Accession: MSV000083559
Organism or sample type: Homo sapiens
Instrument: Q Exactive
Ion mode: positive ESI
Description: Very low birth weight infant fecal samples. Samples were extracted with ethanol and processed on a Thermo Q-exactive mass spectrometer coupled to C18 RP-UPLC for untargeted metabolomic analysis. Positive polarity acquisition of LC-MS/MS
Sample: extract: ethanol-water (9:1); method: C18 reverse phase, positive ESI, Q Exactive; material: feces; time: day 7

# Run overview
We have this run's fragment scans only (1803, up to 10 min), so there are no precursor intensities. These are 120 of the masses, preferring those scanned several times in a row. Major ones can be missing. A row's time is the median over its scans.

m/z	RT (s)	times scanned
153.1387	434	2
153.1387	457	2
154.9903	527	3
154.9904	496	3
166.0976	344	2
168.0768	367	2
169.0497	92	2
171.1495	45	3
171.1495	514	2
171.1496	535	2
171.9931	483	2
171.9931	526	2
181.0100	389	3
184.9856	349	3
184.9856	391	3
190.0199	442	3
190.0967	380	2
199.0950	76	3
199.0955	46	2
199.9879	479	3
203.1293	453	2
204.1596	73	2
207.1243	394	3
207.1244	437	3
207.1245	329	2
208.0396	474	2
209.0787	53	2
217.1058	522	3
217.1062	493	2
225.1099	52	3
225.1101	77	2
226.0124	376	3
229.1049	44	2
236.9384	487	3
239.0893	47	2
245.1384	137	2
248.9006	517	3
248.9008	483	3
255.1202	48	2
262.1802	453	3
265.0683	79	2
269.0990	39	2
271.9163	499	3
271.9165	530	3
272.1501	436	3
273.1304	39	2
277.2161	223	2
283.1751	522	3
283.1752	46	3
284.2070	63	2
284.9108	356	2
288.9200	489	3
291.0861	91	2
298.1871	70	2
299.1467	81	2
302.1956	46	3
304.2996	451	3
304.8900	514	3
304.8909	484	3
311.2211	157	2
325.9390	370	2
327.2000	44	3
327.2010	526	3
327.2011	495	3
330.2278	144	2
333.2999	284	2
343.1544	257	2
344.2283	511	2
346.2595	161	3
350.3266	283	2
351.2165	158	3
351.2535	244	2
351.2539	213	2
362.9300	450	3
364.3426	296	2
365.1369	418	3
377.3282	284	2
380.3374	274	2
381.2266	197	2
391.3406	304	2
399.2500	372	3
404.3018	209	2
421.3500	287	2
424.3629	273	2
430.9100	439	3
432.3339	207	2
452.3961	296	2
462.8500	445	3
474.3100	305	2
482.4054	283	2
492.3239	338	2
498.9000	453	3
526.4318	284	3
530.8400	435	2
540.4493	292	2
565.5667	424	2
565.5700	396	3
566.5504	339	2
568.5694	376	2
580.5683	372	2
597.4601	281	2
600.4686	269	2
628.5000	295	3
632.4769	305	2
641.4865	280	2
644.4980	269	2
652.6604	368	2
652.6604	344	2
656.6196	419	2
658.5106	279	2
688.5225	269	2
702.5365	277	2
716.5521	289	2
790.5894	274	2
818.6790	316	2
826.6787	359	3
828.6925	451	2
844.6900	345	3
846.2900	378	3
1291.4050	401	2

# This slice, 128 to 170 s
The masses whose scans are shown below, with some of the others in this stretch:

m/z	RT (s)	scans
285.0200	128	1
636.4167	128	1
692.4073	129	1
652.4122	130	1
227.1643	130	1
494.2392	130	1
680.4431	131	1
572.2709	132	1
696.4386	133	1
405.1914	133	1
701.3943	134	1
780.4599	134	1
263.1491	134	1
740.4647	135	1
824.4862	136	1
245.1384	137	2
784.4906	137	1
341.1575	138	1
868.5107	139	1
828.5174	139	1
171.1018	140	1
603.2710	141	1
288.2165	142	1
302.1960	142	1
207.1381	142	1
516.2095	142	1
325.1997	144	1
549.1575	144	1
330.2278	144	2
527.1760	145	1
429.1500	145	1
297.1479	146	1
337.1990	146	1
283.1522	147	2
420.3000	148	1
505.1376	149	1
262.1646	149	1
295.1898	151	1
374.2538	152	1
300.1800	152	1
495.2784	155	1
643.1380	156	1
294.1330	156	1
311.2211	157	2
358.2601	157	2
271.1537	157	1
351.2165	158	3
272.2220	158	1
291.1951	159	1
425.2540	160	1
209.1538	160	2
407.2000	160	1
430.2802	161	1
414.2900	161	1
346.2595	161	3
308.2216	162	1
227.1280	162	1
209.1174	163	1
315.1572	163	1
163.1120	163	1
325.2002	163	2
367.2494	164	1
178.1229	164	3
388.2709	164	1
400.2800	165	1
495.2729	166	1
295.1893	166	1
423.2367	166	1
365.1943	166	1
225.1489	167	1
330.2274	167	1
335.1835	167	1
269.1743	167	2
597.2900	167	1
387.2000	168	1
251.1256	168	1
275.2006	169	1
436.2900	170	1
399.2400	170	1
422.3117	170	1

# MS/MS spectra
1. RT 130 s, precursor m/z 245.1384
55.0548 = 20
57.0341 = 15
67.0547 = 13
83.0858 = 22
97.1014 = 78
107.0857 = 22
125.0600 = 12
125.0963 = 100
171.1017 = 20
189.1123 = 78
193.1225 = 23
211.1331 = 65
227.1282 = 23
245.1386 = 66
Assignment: Ion formula C12H21O5+; adduct and structure open.
Peak assignments: 55.0548: C4H7+ | 57.0341: C3H5O+ | 67.0547: C5H7+ | 83.0858: C6H11+ | 97.1014: C7H13+ | 107.0857: C8H11+ | 125.0600: C7H9O2+ | 125.0963: C8H13O+ | 171.1017: C9H15O3+ | 189.1123: C9H17O4+ | 227.1282: C12H19O4+ | 245.1386: precursor

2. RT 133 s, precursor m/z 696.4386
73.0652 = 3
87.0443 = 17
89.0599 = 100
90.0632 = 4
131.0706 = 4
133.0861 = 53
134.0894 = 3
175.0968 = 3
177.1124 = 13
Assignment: [M+NH4]+ of C30H62O16, probably HO-PEG15-OH, OCCOCCOCCOCCOCCOCCOCCOCCOCCOCCOCCOCCOCCOCCOCCO. Likely class: Organooxygen compounds.
Peak assignments: 87.0443: C4H7O2+ | 89.0599: C4H9O2+ (*CCOCCO) | 133.0861: C6H13O3+ (*CCOCCOCCO) | 177.1124: C8H17O4+ (*CCOCCOCCOCCO)
Possible structures for C30H62O16 [M+NH4]+ (probability): HO-PEG15-OH, OCCOCCOCCOCCOCCOCCOCCOCCOCCOCCOCCOCCOCCOCCOCCO (0.89) | other (0.11)

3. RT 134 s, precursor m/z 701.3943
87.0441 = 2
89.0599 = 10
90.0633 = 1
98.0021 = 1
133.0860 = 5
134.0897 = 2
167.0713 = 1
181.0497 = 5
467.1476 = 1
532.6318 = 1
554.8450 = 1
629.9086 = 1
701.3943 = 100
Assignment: Elutes with scan 2, and the two masses fit one molecule, C30H62O16, as [M+NH4]+ there and [M+Na]+ here. [M+Na]+ of C30H62O16, probably HO-PEG15-OH, OCCOCCOCCOCCOCCOCCOCCOCCOCCOCCOCCOCCOCCOCCOCCO. Another ion of the same compound would help confirm this.
Peak assignments: 87.0441: C4H7O2+ | 89.0599: C4H9O2+ (*CCOCCO) | 133.0860: C6H13O3+ (*CCOCCOCCO) | 167.0713: C9H11O3+ | 181.0497: C9H9O4+ | 701.3943: precursor

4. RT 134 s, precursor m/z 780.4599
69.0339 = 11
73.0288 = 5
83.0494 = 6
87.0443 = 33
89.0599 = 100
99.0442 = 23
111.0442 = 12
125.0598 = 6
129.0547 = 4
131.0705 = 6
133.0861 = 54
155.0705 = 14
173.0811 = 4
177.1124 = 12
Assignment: Fragments with one fitting formula: 89.0599 C4H9O2+, 87.0443 C4H7O2+, 73.0288 C3H5O2+. Commonly read as 89.0599 (polyethylene glycol unit), though other structures fit. No formula scored well. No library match.

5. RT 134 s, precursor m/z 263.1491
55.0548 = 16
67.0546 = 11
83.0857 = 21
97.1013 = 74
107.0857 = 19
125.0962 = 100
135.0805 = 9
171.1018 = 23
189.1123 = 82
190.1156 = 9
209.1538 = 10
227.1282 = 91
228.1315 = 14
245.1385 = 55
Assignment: [M+H]+ of C12H22O6. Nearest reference: MG 9:1;O2; the fit is partial. The places of the oxygens and of any double bond are not determined. (monoacylglycerol).
Peak assignments: 55.0548: C4H7+ | 67.0546: C5H7+ | 83.0857: C6H11+ | 97.1013: C7H13+ | 107.0857: C8H11+ | 125.0962: C8H13O+ | 135.0805: C9H11O+ | 171.1018: C9H15O3+ | 189.1123: C9H17O4+ | 227.1282: C12H19O4+ | 245.1385: C12H21O5+

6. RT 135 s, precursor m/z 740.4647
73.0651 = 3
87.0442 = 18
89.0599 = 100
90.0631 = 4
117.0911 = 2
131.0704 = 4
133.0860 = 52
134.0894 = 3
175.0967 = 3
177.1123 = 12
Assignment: [M+NH4]+ of C32H66O17, probably HO-PEG16-OH, OCCOCCOCCOCCOCCOCCOCCOCCOCCOCCOCCOCCOCCOCCOCCOCCO. Likely class: Organooxygen compounds.
Peak assignments: 87.0442: C4H7O2+ | 89.0599: C4H9O2+ (*CCOCCO) | 131.0704: C6H11O3+ | 133.0860: C6H13O3+ (*CCOCCOCCO) | 177.1123: C8H17O4+ (*CCOCCOCCOCCO)
Possible structures for C32H66O17 [M+NH4]+ (probability): HO-PEG16-OH, OCCOCCOCCOCCOCCOCCOCCOCCOCCOCCOCCOCCOCCOCCOCCOCCO (0.84) | other (0.16)

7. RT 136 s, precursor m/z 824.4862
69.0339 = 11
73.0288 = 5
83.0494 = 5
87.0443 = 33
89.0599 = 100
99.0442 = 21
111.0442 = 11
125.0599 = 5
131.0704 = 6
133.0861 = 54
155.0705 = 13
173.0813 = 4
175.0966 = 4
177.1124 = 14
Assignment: Tentative composition C36H74NO19+.
Peak assignments: 69.0339: C4H5O+ | 73.0288: C3H5O2+ | 83.0494: C5H7O+ | 87.0443: C4H7O2+ | 89.0599: C4H9O2+ | 99.0442: C5H7O2+ | 111.0442: C6H7O2+ | 125.0599: C7H9O2+ | 131.0704: C6H11O3+ | 133.0861: C6H13O3+ | 155.0705: C8H11O3+ | 173.0813: C8H13O4+ | 177.1124: C8H17O4+
Possible structures for C36H70O19 [M+NH4]+ (probability): OCCOCCOCCOCCOCCOCCOCCOCCOC1COC2C(OCCOCCOCCOCCOCCOCCOCCO)COC12 (in silico) (0.09) | OCCOCCOCCOCCOCCOCCOCCOCCOCCOC1COC2C(OCCOCCOCCOCCOCCOCCO)COC12 (in silico) (0.03) | other (0.88)

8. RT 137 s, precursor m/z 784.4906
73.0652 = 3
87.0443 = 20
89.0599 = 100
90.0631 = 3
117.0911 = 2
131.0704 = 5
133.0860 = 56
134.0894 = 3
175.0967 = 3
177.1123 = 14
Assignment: [M+NH4]+ of C34H70O18, probably HO-PEG17-OH, OCCOCCOCCOCCOCCOCCOCCOCCOCCOCCOCCOCCOCCOCCOCCOCCOCCO. Likely class: Organooxygen compounds.
Peak assignments: 87.0443: C4H7O2+ | 89.0599: C4H9O2+ (*CCOCCO) | 131.0704: C6H11O3+ | 133.0860: C6H13O3+ (*CCOCCOCCO) | 177.1123: C8H17O4+ (*CCOCCOCCOCCO)
Possible structures for C34H70O18 [M+NH4]+ (probability): HO-PEG17-OH, OCCOCCOCCOCCOCCOCCOCCOCCOCCOCCOCCOCCOCCOCCOCCOCCOCCO (0.87) | other (0.13)

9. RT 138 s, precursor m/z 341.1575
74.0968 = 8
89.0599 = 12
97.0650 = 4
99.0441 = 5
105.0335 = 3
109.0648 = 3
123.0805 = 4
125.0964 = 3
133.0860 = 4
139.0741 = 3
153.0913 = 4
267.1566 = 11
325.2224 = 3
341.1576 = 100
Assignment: Tentative composition C15H26NaO7+. Another ion of the same compound would help confirm this.
Peak assignments: 89.0599: C4H9O2+ | 97.0650: C6H9O+ | 99.0441: C5H7O2+ | 105.0335: C7H5O+ | 109.0648: C7H9O+ | 123.0805: C8H11O+ | 125.0964: C8H13O+ | 133.0860: C6H13O3+ | 139.0741: C6H12NaO2+ | 153.0913: C9H13O2+ | 267.1566: C13H24NaO4+ | 341.1576: precursor

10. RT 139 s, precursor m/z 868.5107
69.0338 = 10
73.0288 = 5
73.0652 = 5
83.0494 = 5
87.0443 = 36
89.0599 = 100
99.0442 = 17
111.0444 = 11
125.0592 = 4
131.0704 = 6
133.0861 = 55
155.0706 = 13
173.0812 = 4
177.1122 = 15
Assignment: Fragments with one fitting formula: 89.0599 C4H9O2+, 87.0443 C4H7O2+, 73.0288 C3H5O2+. Commonly read as 89.0599 (polyethylene glycol unit), though other structures fit. No formula scored well. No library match.

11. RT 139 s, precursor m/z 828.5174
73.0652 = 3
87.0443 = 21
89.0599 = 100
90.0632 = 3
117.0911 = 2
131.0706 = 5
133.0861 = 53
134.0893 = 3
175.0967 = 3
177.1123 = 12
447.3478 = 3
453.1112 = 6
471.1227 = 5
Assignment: [M+NH4]+ of C36H74O19, probably OCCOCCOCCOCCOCCOCCOCCOCCOCCOCCOCCOCCOCCOCCOCCOCCOCCOCCO. Likely class: Organooxygen compounds.
Peak assignments: 87.0443: C4H7O2+ | 89.0599: C4H9O2+ (*CCOCCO) | 131.0706: C6H11O3+ | 133.0861: C6H13O3+ (*CCOCCOCCO) | 177.1123: C8H17O4+ (*CCOCCOCCOCCO)
Possible structures for C36H74O19 [M+NH4]+ (probability): OCCOCCOCCOCCOCCOCCOCCOCCOCCOCCOCCOCCOCCOCCOCCOCCOCCOCCO (0.70) | other (0.30)

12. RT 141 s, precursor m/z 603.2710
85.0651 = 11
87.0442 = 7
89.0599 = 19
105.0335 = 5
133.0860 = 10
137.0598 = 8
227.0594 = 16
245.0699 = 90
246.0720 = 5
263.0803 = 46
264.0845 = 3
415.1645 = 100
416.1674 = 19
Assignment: Fragments with one fitting formula: 89.0599 C4H9O2+, 87.0442 C4H7O2+. Commonly read as 89.0599 (polyethylene glycol unit), though other structures fit. No formula scored well. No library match.

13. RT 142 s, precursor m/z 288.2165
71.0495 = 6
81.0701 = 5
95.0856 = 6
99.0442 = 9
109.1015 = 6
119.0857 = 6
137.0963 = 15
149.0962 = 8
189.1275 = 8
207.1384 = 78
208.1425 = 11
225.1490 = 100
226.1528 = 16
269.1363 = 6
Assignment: Ion C15H30NO4+, likely [M+NH4]+ of C15H26O4; structure open.
Peak assignments: 71.0495: C4H7O+ | 81.0701: C6H9+ | 95.0856: C7H11+ | 99.0442: C5H7O2+ | 109.1015: C8H13+ | 119.0857: C9H11+ | 137.0963: C9H13O+ | 149.0962: C10H13O+ | 189.1275: C13H17O+ | 207.1384: C13H19O2+ | 225.1490: C13H21O3+

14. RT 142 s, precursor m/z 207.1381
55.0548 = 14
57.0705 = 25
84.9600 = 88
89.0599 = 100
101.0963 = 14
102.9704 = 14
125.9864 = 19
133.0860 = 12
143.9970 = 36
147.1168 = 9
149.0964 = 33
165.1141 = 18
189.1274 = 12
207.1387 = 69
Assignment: Ion C13H19O2+, likely [M+H]+ of C13H18O2; structure open. This scan alone may not settle the call.
Peak assignments: 55.0548: C4H7+ | 57.0705: C4H9+ | 101.0963: C6H13O+ | 147.1168: C11H15+ | 149.0964: C10H13O+ | 189.1274: C13H17O+ | 207.1387: precursor

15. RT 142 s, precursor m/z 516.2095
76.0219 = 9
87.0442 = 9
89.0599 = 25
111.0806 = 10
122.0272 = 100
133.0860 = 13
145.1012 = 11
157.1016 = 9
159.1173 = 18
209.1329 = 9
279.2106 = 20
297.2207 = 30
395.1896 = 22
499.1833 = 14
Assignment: Ion C24H38NO7S2+, likely [M+H]+ of C24H37NO7S2; structure open.
Peak assignments: 76.0219: C2H6NS+ | 87.0442: C4H7O2+ | 111.0806: C7H11O+ | 122.0272: C3H8NO2S+ | 145.1012: C11H13+ | 157.1016: C12H13+ | 159.1173: C12H15+ | 209.1329: C16H17+ | 279.2106: C21H27+ | 297.2207: C21H29O+ | 395.1896: C21H31O5S+ | 499.1833: C24H35O7S2+
Possible structures for C24H37NO7S2 [M+H]+ (probability): CC(=O)C1C(SCC(N)C(=O)O)CC2C3CC=C4CC(OS(=O)(=O)O)CCC4(C)C3CCC21C (in silico) (0.15) | other (0.85)

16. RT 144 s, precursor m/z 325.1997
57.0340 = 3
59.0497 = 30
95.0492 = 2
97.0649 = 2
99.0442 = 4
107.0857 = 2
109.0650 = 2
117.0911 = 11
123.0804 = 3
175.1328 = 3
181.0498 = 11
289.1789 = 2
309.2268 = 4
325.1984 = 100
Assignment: Formula candidates: C18H29O5+ 0.83. Assuming C18H29O5+: peaks explained: 289.1789 C18H25O3+, 181.0498 C9H9O4+, 175.1328 C9H19O3+, 123.0804 C8H11O+, 117.0911 C6H13O2+, 109.0650 C7H9O+, 107.0857 C8H11+, 99.0442 C5H7O2+, 97.0649 C6H9O+, 95.0492 C6H7O+, 59.0497 C3H7O+, 57.0340 C3H5O+. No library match.

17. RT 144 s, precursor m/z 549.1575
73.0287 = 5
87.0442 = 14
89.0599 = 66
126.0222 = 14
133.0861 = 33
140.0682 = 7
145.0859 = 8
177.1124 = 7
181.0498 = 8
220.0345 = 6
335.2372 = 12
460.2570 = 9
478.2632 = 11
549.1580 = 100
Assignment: Tentative composition C24H30NaO13+.
Peak assignments: 73.0287: C3H5O2+ | 87.0442: C4H7O2+ | 89.0599: C4H9O2+ | 133.0861: C6H13O3+ | 145.0859: C7H13O3+ | 177.1124: C8H17O4+ | 181.0498: C9H9O4+ | 549.1580: precursor

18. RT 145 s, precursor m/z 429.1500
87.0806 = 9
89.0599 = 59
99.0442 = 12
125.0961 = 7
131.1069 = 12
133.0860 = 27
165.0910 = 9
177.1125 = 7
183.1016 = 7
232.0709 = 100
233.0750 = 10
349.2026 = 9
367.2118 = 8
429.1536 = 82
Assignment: Tentatively COc1cc(C(O)C(CO)Oc2c(OC)cc(C=CCO)cc2OC)ccc1O or a related isomer (C21H26O8, [M+Na]+).
Peak assignments: 87.0806: C5H11O+ | 89.0599: C4H9O2+ | 99.0442: C5H7O2+ | 125.0961: C8H13O+ | 131.1069: C7H15O2+ | 133.0860: C6H13O3+ | 165.0910: C10H13O2+ | 177.1125: C8H17O4+ | 183.1016: C10H15O3+ | 232.0709: C11H13NaO4+• | 429.1536: precursor
Possible structures for C21H26O8 [M+Na]+ (probability): COc1cc(C(O)C(CO)Oc2c(OC)cc(C=CCO)cc2OC)ccc1O (0.38) | other (0.62)

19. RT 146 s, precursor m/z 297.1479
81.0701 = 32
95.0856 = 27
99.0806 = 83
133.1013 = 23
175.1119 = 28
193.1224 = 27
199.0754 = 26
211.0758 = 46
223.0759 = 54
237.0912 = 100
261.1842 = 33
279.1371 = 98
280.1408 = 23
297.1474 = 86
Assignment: Ion formula C19H21O3+; adduct and structure open.
Peak assignments: 81.0701: C6H9+ | 95.0856: C7H11+ | 99.0806: C6H11O+ | 133.1013: C10H13+ | 175.1119: C12H15O+ | 193.1224: C12H17O2+ | 199.0754: C13H11O2+ | 211.0758: C14H11O2+ | 223.0759: C15H11O2+ | 237.0912: C16H13O2+ | 279.1371: C19H19O2+ | 297.1474: precursor

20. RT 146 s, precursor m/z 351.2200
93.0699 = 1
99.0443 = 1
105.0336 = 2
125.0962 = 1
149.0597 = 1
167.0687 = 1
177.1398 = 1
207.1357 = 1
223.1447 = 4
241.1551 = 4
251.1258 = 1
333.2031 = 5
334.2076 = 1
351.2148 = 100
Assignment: Fragments with one fitting formula: 93.0699 C7H9+. No formula scored well. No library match.

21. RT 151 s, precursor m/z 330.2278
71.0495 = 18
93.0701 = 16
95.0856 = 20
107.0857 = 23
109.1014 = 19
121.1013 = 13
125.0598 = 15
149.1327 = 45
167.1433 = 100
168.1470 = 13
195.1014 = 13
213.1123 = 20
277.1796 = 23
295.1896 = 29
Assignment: Ion C17H32NO5+, likely [M+NH4]+ of C17H28O5; structure open.
Peak assignments: 71.0495: C4H7O+ | 93.0701: C7H9+ | 95.0856: C7H11+ | 107.0857: C8H11+ | 109.1014: C8H13+ | 121.1013: C9H13+ | 125.0598: C7H9O2+ | 149.1327: C11H17+ | 167.1433: C11H19O+ | 213.1123: C11H17O4+ | 277.1796: C17H25O3+ | 295.1896: C17H27O4+

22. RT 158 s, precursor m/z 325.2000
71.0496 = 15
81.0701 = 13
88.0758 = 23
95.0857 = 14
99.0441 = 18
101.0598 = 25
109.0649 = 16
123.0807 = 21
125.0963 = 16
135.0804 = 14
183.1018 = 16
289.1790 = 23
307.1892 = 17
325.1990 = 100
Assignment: Ion formula C18H29O5+; adduct and structure open.
Peak assignments: 71.0496: C4H7O+ | 81.0701: C6H9+ | 95.0857: C7H11+ | 99.0441: C5H7O2+ | 101.0598: C5H9O2+ | 109.0649: C7H9O+ | 123.0807: C8H11O+ | 125.0963: C8H13O+ | 135.0804: C9H11O+ | 183.1018: C10H15O3+ | 289.1790: C18H25O3+ | 307.1892: C18H27O4+ | 325.1990: precursor

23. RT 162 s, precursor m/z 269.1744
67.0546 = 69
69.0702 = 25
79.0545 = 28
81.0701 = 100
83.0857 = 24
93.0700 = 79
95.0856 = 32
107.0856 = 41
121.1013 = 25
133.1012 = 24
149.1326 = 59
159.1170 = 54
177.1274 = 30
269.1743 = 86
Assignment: Ion formula C15H25O4+; adduct and structure open.
Peak assignments: 67.0546: C5H7+ | 69.0702: C5H9+ | 79.0545: C6H7+ | 81.0701: C6H9+ | 83.0857: C6H11+ | 93.0700: C7H9+ | 95.0856: C7H11+ | 107.0856: C8H11+ | 121.1013: C9H13+ | 133.1012: C10H13+ | 149.1326: C11H17+ | 159.1170: C12H15+ | 177.1274: C12H17O+ | 269.1743: precursor

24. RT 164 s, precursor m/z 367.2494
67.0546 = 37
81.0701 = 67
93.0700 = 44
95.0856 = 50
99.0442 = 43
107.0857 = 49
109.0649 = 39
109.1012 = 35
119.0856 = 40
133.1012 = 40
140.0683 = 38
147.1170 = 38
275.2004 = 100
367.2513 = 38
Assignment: Ion formula C21H35O5+; adduct and structure open.
Peak assignments: 67.0546: C5H7+ | 81.0701: C6H9+ | 93.0700: C7H9+ | 95.0856: C7H11+ | 99.0442: C5H7O2+ | 107.0857: C8H11+ | 109.0649: C7H9O+ | 109.1012: C8H13+ | 119.0856: C9H11+ | 133.1012: C10H13+ | 147.1170: C11H15+ | 275.2004: C18H27O2+ | 367.2513: precursor

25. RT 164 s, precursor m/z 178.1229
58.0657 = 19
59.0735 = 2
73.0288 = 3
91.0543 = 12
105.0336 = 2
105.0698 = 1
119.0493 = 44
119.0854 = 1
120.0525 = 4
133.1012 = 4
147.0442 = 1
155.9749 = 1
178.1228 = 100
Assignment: Ion formula C11H16NO+; adduct and structure open.
Peak assignments: 58.0657: C3H8N+ | 91.0543: C7H7+ | 105.0336: C7H5O+ | 119.0493: C8H7O+ | 133.1012: C10H13+ | 178.1228: precursor
Possible structures for C11H16NO [M]+ (probability): (3-formylphenyl)methyl-trimethylazanium, C[N+](C)(C)Cc1cccc(C=O)c1 (0.34) | (2-formylphenyl)methyl-trimethylazanium, C[N+](C)(C)Cc1ccccc1C=O (0.27) | trimethyl(phenacyl)azanium, C[N+](C)(C)CC(=O)c1ccccc1 (0.16) | (4-formylphenyl)methyl-trimethylazanium, C[N+](C)(C)Cc1ccc(C=O)cc1 (0.04) | other (0.19)

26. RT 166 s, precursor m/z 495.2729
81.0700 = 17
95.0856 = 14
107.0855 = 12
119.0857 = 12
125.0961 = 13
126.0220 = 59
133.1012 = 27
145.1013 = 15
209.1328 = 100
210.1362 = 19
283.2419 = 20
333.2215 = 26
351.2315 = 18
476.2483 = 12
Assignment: Tentative composition C30H39O6+.
Peak assignments: 81.0700: C6H9+ | 95.0856: C7H11+ | 107.0855: C8H11+ | 119.0857: C9H11+ | 125.0961: C8H13O+ | 133.1012: C10H13+ | 145.1013: C11H13+ | 209.1328: C16H17+ | 283.2419: C21H31+ | 333.2215: C24H29O+ | 351.2315: C24H31O2+

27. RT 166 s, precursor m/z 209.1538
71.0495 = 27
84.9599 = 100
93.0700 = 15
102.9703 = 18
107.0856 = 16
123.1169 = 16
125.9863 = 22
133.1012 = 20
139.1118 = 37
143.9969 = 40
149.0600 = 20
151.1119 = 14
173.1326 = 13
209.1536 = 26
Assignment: Ion C13H21O2+, likely [M+H]+ of C13H20O2; structure open.
Peak assignments: 71.0495: C4H7O+ | 93.0700: C7H9+ | 107.0856: C8H11+ | 123.1169: C9H15+ | 133.1012: C10H13+ | 139.1118: C9H15O+ | 151.1119: C10H15O+ | 173.1326: C13H17+ | 209.1536: precursor

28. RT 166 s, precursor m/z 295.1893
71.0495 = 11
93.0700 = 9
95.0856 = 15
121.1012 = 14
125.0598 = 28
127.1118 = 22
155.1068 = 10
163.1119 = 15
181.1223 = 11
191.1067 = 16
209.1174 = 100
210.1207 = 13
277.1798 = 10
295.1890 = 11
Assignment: Ion C17H27O4+, likely [M+H]+ of C17H26O4; structure open.
Peak assignments: 71.0495: C4H7O+ | 93.0700: C7H9+ | 95.0856: C7H11+ | 121.1012: C9H13+ | 125.0598: C7H9O2+ | 127.1118: C8H15O+ | 155.1068: C9H15O2+ | 163.1119: C11H15O+ | 181.1223: C11H17O2+ | 191.1067: C12H15O2+ | 209.1174: C12H17O3+ | 277.1798: C17H25O3+ | 295.1890: precursor

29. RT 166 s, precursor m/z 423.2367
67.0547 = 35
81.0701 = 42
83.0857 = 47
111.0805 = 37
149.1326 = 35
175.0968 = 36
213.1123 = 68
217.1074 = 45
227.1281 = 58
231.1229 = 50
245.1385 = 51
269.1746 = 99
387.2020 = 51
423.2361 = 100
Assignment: Fragments with one fitting formula: 149.1326 C11H17+, 83.0857 C6H11+, 81.0701 C6H9+, 67.0547 C5H7+. Formula candidates: C23H35O7+ 0.38. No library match.

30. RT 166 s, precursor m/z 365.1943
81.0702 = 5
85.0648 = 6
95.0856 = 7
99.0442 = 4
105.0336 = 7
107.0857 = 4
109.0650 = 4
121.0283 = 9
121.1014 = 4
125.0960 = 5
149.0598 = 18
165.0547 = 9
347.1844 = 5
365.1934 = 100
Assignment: Tentative composition C20H29O6+. This scan alone may not settle the call.
Peak assignments: 81.0702: C6H9+ | 85.0648: C5H9O+ | 95.0856: C7H11+ | 99.0442: C5H7O2+ | 105.0336: C7H5O+ | 107.0857: C8H11+ | 109.0650: C7H9O+ | 121.0283: C7H5O2+ | 121.1014: C9H13+ | 125.0960: C8H13O+ | 149.0598: C9H9O2+ | 165.0547: C9H9O3+ | 347.1844: C20H27O5+ | 365.1934: precursor

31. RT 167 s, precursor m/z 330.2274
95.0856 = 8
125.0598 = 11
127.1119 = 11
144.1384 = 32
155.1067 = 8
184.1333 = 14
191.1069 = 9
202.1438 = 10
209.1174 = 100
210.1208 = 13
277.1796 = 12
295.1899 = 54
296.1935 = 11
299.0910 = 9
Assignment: Ion formula C17H32NO5+; adduct and structure open.
Peak assignments: 95.0856: C7H11+ | 125.0598: C7H9O2+ | 127.1119: C8H15O+ | 155.1067: C9H15O2+ | 184.1333: C10H18NO2+ | 202.1438: C10H20NO3+ | 277.1796: C17H25O3+ | 295.1899: C17H27O4+

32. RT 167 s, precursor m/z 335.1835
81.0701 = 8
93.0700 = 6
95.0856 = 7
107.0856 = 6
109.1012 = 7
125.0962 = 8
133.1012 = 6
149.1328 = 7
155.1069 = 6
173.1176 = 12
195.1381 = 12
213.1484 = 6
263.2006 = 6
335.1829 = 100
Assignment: Ion C17H28NaO5+, likely [M+Na]+ of C17H28O5; structure open.
Peak assignments: 81.0701: C6H9+ | 93.0700: C7H9+ | 95.0856: C7H11+ | 107.0856: C8H11+ | 109.1012: C8H13+ | 125.0962: C8H13O+ | 133.1012: C10H13+ | 149.1328: C11H17+ | 155.1069: C9H15O2+ | 173.1176: C9H17O3+ | 195.1381: C12H19O2+ | 213.1484: C12H21O3+ | 335.1829: precursor

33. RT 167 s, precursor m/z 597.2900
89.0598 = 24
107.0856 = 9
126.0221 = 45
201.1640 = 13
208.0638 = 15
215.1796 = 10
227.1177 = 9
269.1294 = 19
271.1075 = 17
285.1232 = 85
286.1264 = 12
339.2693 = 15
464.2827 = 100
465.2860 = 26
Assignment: Likely Taurochenodeoxycholic acid 3-sulfate, CC(CCC(=O)NCCS(=O)(=O)O)C1CCC2C3C(O)CC4CC(OS(=O)(=O)O)CCC4(C)C3CCC12C or a close isomer (C26H45NO9S2, [M+NH4]+). Likely class: Steroids and steroid derivatives.
Peak assignments: 89.0598: C4H9O2+ | 107.0856: C8H11+ | 126.0221: C2H8NO3S+ | 201.1640: C15H21+ | 208.0638: C7H14NO4S+ | 215.1796: C16H23+ | 227.1177: C14H15N2O+ | 269.1294: C16H17N2O2+ | 271.1075: C15H15N2O3+ | 285.1232: C16H17N2O3+ | 339.2693: C24H35O+ | 464.2827: C22H42NO9+
Possible structures for C26H45NO9S2 [M+NH4]+ (probability): Taurochenodeoxycholic acid 3-sulfate, CC(CCC(=O)NCCS(=O)(=O)O)C1CCC2C3C(O)CC4CC(OS(=O)(=O)O)CCC4(C)C3CCC12C (0.18) | Taurochenodeoxycholic acid 7-sulfate, CC(CCC(=O)NCCS(=O)(=O)O)C1CCC2C3C(OS(=O)(=O)O)CC4CC(O)CCC4(C)C3CCC12C (0.05) | other (0.77)

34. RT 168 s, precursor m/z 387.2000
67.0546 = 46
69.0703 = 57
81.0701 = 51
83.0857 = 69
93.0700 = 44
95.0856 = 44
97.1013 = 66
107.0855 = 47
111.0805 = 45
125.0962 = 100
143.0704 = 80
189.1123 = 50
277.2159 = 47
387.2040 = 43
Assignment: Tentative composition C19H31O8+. This scan alone may not settle the call.
Peak assignments: 67.0546: C5H7+ | 69.0703: C5H9+ | 81.0701: C6H9+ | 83.0857: C6H11+ | 93.0700: C7H9+ | 95.0856: C7H11+ | 97.1013: C7H13+ | 107.0855: C8H11+ | 111.0805: C7H11O+ | 125.0962: C8H13O+ | 143.0704: C7H11O3+ | 189.1123: C9H17O4+ | 387.2040: precursor

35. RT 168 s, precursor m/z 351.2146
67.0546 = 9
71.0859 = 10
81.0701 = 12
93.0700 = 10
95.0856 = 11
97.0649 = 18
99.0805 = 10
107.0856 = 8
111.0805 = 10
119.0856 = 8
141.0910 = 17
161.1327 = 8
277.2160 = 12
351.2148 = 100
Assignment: Tentative composition C20H31O5+. This scan alone may not settle the call.
Peak assignments: 67.0546: C5H7+ | 71.0859: C5H11+ | 81.0701: C6H9+ | 93.0700: C7H9+ | 95.0856: C7H11+ | 97.0649: C6H9O+ | 99.0805: C6H11O+ | 107.0856: C8H11+ | 111.0805: C7H11O+ | 119.0856: C9H11+ | 141.0910: C8H13O2+ | 161.1327: C12H17+ | 277.2160: C18H29O2+ | 351.2148: precursor

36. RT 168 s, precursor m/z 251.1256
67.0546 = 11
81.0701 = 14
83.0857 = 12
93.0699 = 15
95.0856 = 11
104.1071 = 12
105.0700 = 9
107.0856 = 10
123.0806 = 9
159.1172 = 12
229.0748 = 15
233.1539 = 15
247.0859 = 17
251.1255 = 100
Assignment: Ion C12H20NaO4+, likely [M+Na]+ of C12H20O4; structure open.
Peak assignments: 67.0546: C5H7+ | 81.0701: C6H9+ | 83.0857: C6H11+ | 93.0699: C7H9+ | 95.0856: C7H11+ | 105.0700: C8H9+ | 107.0856: C8H11+ | 123.0806: C8H11O+ | 159.1172: C12H15+ | 251.1255: precursor

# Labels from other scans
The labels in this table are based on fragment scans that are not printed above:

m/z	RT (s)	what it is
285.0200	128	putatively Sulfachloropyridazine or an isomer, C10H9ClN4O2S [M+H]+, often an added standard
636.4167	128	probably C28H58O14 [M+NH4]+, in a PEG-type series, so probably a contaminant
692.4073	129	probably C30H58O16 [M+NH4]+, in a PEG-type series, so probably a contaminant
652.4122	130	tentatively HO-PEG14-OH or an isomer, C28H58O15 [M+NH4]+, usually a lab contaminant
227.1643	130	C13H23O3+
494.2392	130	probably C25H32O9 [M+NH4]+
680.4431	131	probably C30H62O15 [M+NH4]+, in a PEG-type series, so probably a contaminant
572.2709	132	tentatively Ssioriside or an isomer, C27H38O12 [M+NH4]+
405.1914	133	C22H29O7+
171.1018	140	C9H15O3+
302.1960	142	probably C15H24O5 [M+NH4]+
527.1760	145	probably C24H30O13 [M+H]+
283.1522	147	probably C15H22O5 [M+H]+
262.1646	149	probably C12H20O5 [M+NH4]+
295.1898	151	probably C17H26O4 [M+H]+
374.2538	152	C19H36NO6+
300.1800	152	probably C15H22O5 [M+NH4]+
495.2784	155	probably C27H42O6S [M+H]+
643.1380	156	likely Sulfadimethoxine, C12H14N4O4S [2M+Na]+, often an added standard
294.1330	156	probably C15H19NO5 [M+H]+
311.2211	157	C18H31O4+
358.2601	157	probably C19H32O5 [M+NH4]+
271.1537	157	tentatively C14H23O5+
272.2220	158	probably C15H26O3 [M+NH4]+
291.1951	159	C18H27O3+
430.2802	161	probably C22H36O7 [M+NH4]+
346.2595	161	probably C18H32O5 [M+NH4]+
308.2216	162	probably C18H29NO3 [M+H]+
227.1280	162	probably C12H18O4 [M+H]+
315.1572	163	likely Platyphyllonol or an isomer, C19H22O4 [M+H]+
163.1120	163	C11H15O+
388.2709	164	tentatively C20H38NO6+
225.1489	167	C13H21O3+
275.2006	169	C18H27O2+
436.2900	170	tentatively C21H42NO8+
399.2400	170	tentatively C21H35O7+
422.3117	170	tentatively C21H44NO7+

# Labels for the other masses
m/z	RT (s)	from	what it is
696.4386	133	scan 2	likely HO-PEG15-OH, C30H62O16 [M+NH4]+, usually a lab contaminant
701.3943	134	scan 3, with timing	probably [M+Na]+ of the molecule that gives 696.4386 (likely HO-PEG15-OH), usually a lab contaminant
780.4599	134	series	probably an ethoxylated polymer, in a series with steps of C2H4O
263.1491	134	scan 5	tentatively MG 9:1;O2 or an isomer, C12H22O6 [M+H]+
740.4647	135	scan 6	likely HO-PEG16-OH, C32H66O17 [M+NH4]+, usually a lab contaminant
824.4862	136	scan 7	tentatively C36H74NO19+, in a PEG-type series, so probably a contaminant
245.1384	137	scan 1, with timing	probably [M+H-H2O]+ of the molecule that gives 263.1491 (tentatively MG 9:1;O2 or an isomer)
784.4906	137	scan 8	likely HO-PEG17-OH, C34H70O18 [M+NH4]+, usually a lab contaminant
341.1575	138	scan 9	tentatively C15H26NaO7+
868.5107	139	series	probably an ethoxylated polymer, in a series with steps of C2H4O
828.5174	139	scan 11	likely OCCOCCOCCOCCOCCOCCOCCOCCOCCOCCOCCOCCOCCOCCOCCOCCOCCOCCO, C36H74O19 [M+NH4]+, usually a lab contaminant
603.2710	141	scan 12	unknown
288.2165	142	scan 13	probably C15H26O4 [M+NH4]+
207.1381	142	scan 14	probably C13H18O2 [M+H]+
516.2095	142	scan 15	probably C24H37NO7S2 [M+H]+
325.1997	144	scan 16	unknown
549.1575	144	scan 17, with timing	probably [M+Na]+ of the molecule that gives 527.1760 (C24H30O13)
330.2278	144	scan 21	probably C17H28O5 [M+NH4]+
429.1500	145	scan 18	tentatively COc1cc(C(O)C(CO)Oc2c(OC)cc(C=CCO)cc2OC)ccc1O or an isomer, C21H26O8 [M+Na]+
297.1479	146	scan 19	C19H21O3+
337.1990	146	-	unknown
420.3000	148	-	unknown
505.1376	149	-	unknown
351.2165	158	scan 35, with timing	tentatively C20H31O5+, though it may just be [M+Na]+ of the molecule that gives 346.2595 (C18H32O5)
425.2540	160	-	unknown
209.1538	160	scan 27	probably C13H20O2 [M+H]+
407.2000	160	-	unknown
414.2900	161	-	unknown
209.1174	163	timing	probably [M+H-H2O]+ of the molecule that gives 227.1280 (C12H18O4)
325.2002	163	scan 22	C18H29O5+
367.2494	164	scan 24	C21H35O5+
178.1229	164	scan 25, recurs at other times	C11H16NO+ (perhaps background, or a peak's tail)
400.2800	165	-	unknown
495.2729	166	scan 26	tentatively C30H39O6+
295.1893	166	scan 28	probably C17H26O4 [M+H]+
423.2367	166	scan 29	unknown
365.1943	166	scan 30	tentatively C20H29O6+
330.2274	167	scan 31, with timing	probably [M+NH4]+ of the molecule that gives 335.1835 (C17H28O5)
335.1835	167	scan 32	probably C17H28O5 [M+Na]+
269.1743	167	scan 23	C15H25O4+
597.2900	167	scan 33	likely Taurochenodeoxycholic acid 3-sulfate or an isomer, C26H45NO9S2 [M+NH4]+
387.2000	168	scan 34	tentatively C19H31O8+
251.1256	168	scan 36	probably C12H20O4 [M+Na]+

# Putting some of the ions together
- At 133 s, 2 masses probably come from one molecule, likely HO-PEG15-OH (C30H62O16), usually a lab contaminant: 696.4386 [M+NH4]+ and 701.3943 [M+Na]+.
- At 134 s, 2 masses probably come from one molecule, tentatively MG 9:1;O2 or an isomer (C12H22O6): 263.1491 [M+H]+ and 245.1384 [M+H-H2O]+.
- At 145 s, 2 masses probably come from one molecule, C24H30O13: 527.1760 [M+H]+ and 549.1575 [M+Na]+.
- At 162 s, 2 masses probably come from one molecule, C12H18O4: 227.1280 [M+H]+ and 209.1174 [M+H-H2O]+.
- At 167 s, 2 masses probably come from one molecule, C17H28O5: 335.1835 [M+Na]+ and 330.2274 [M+NH4]+.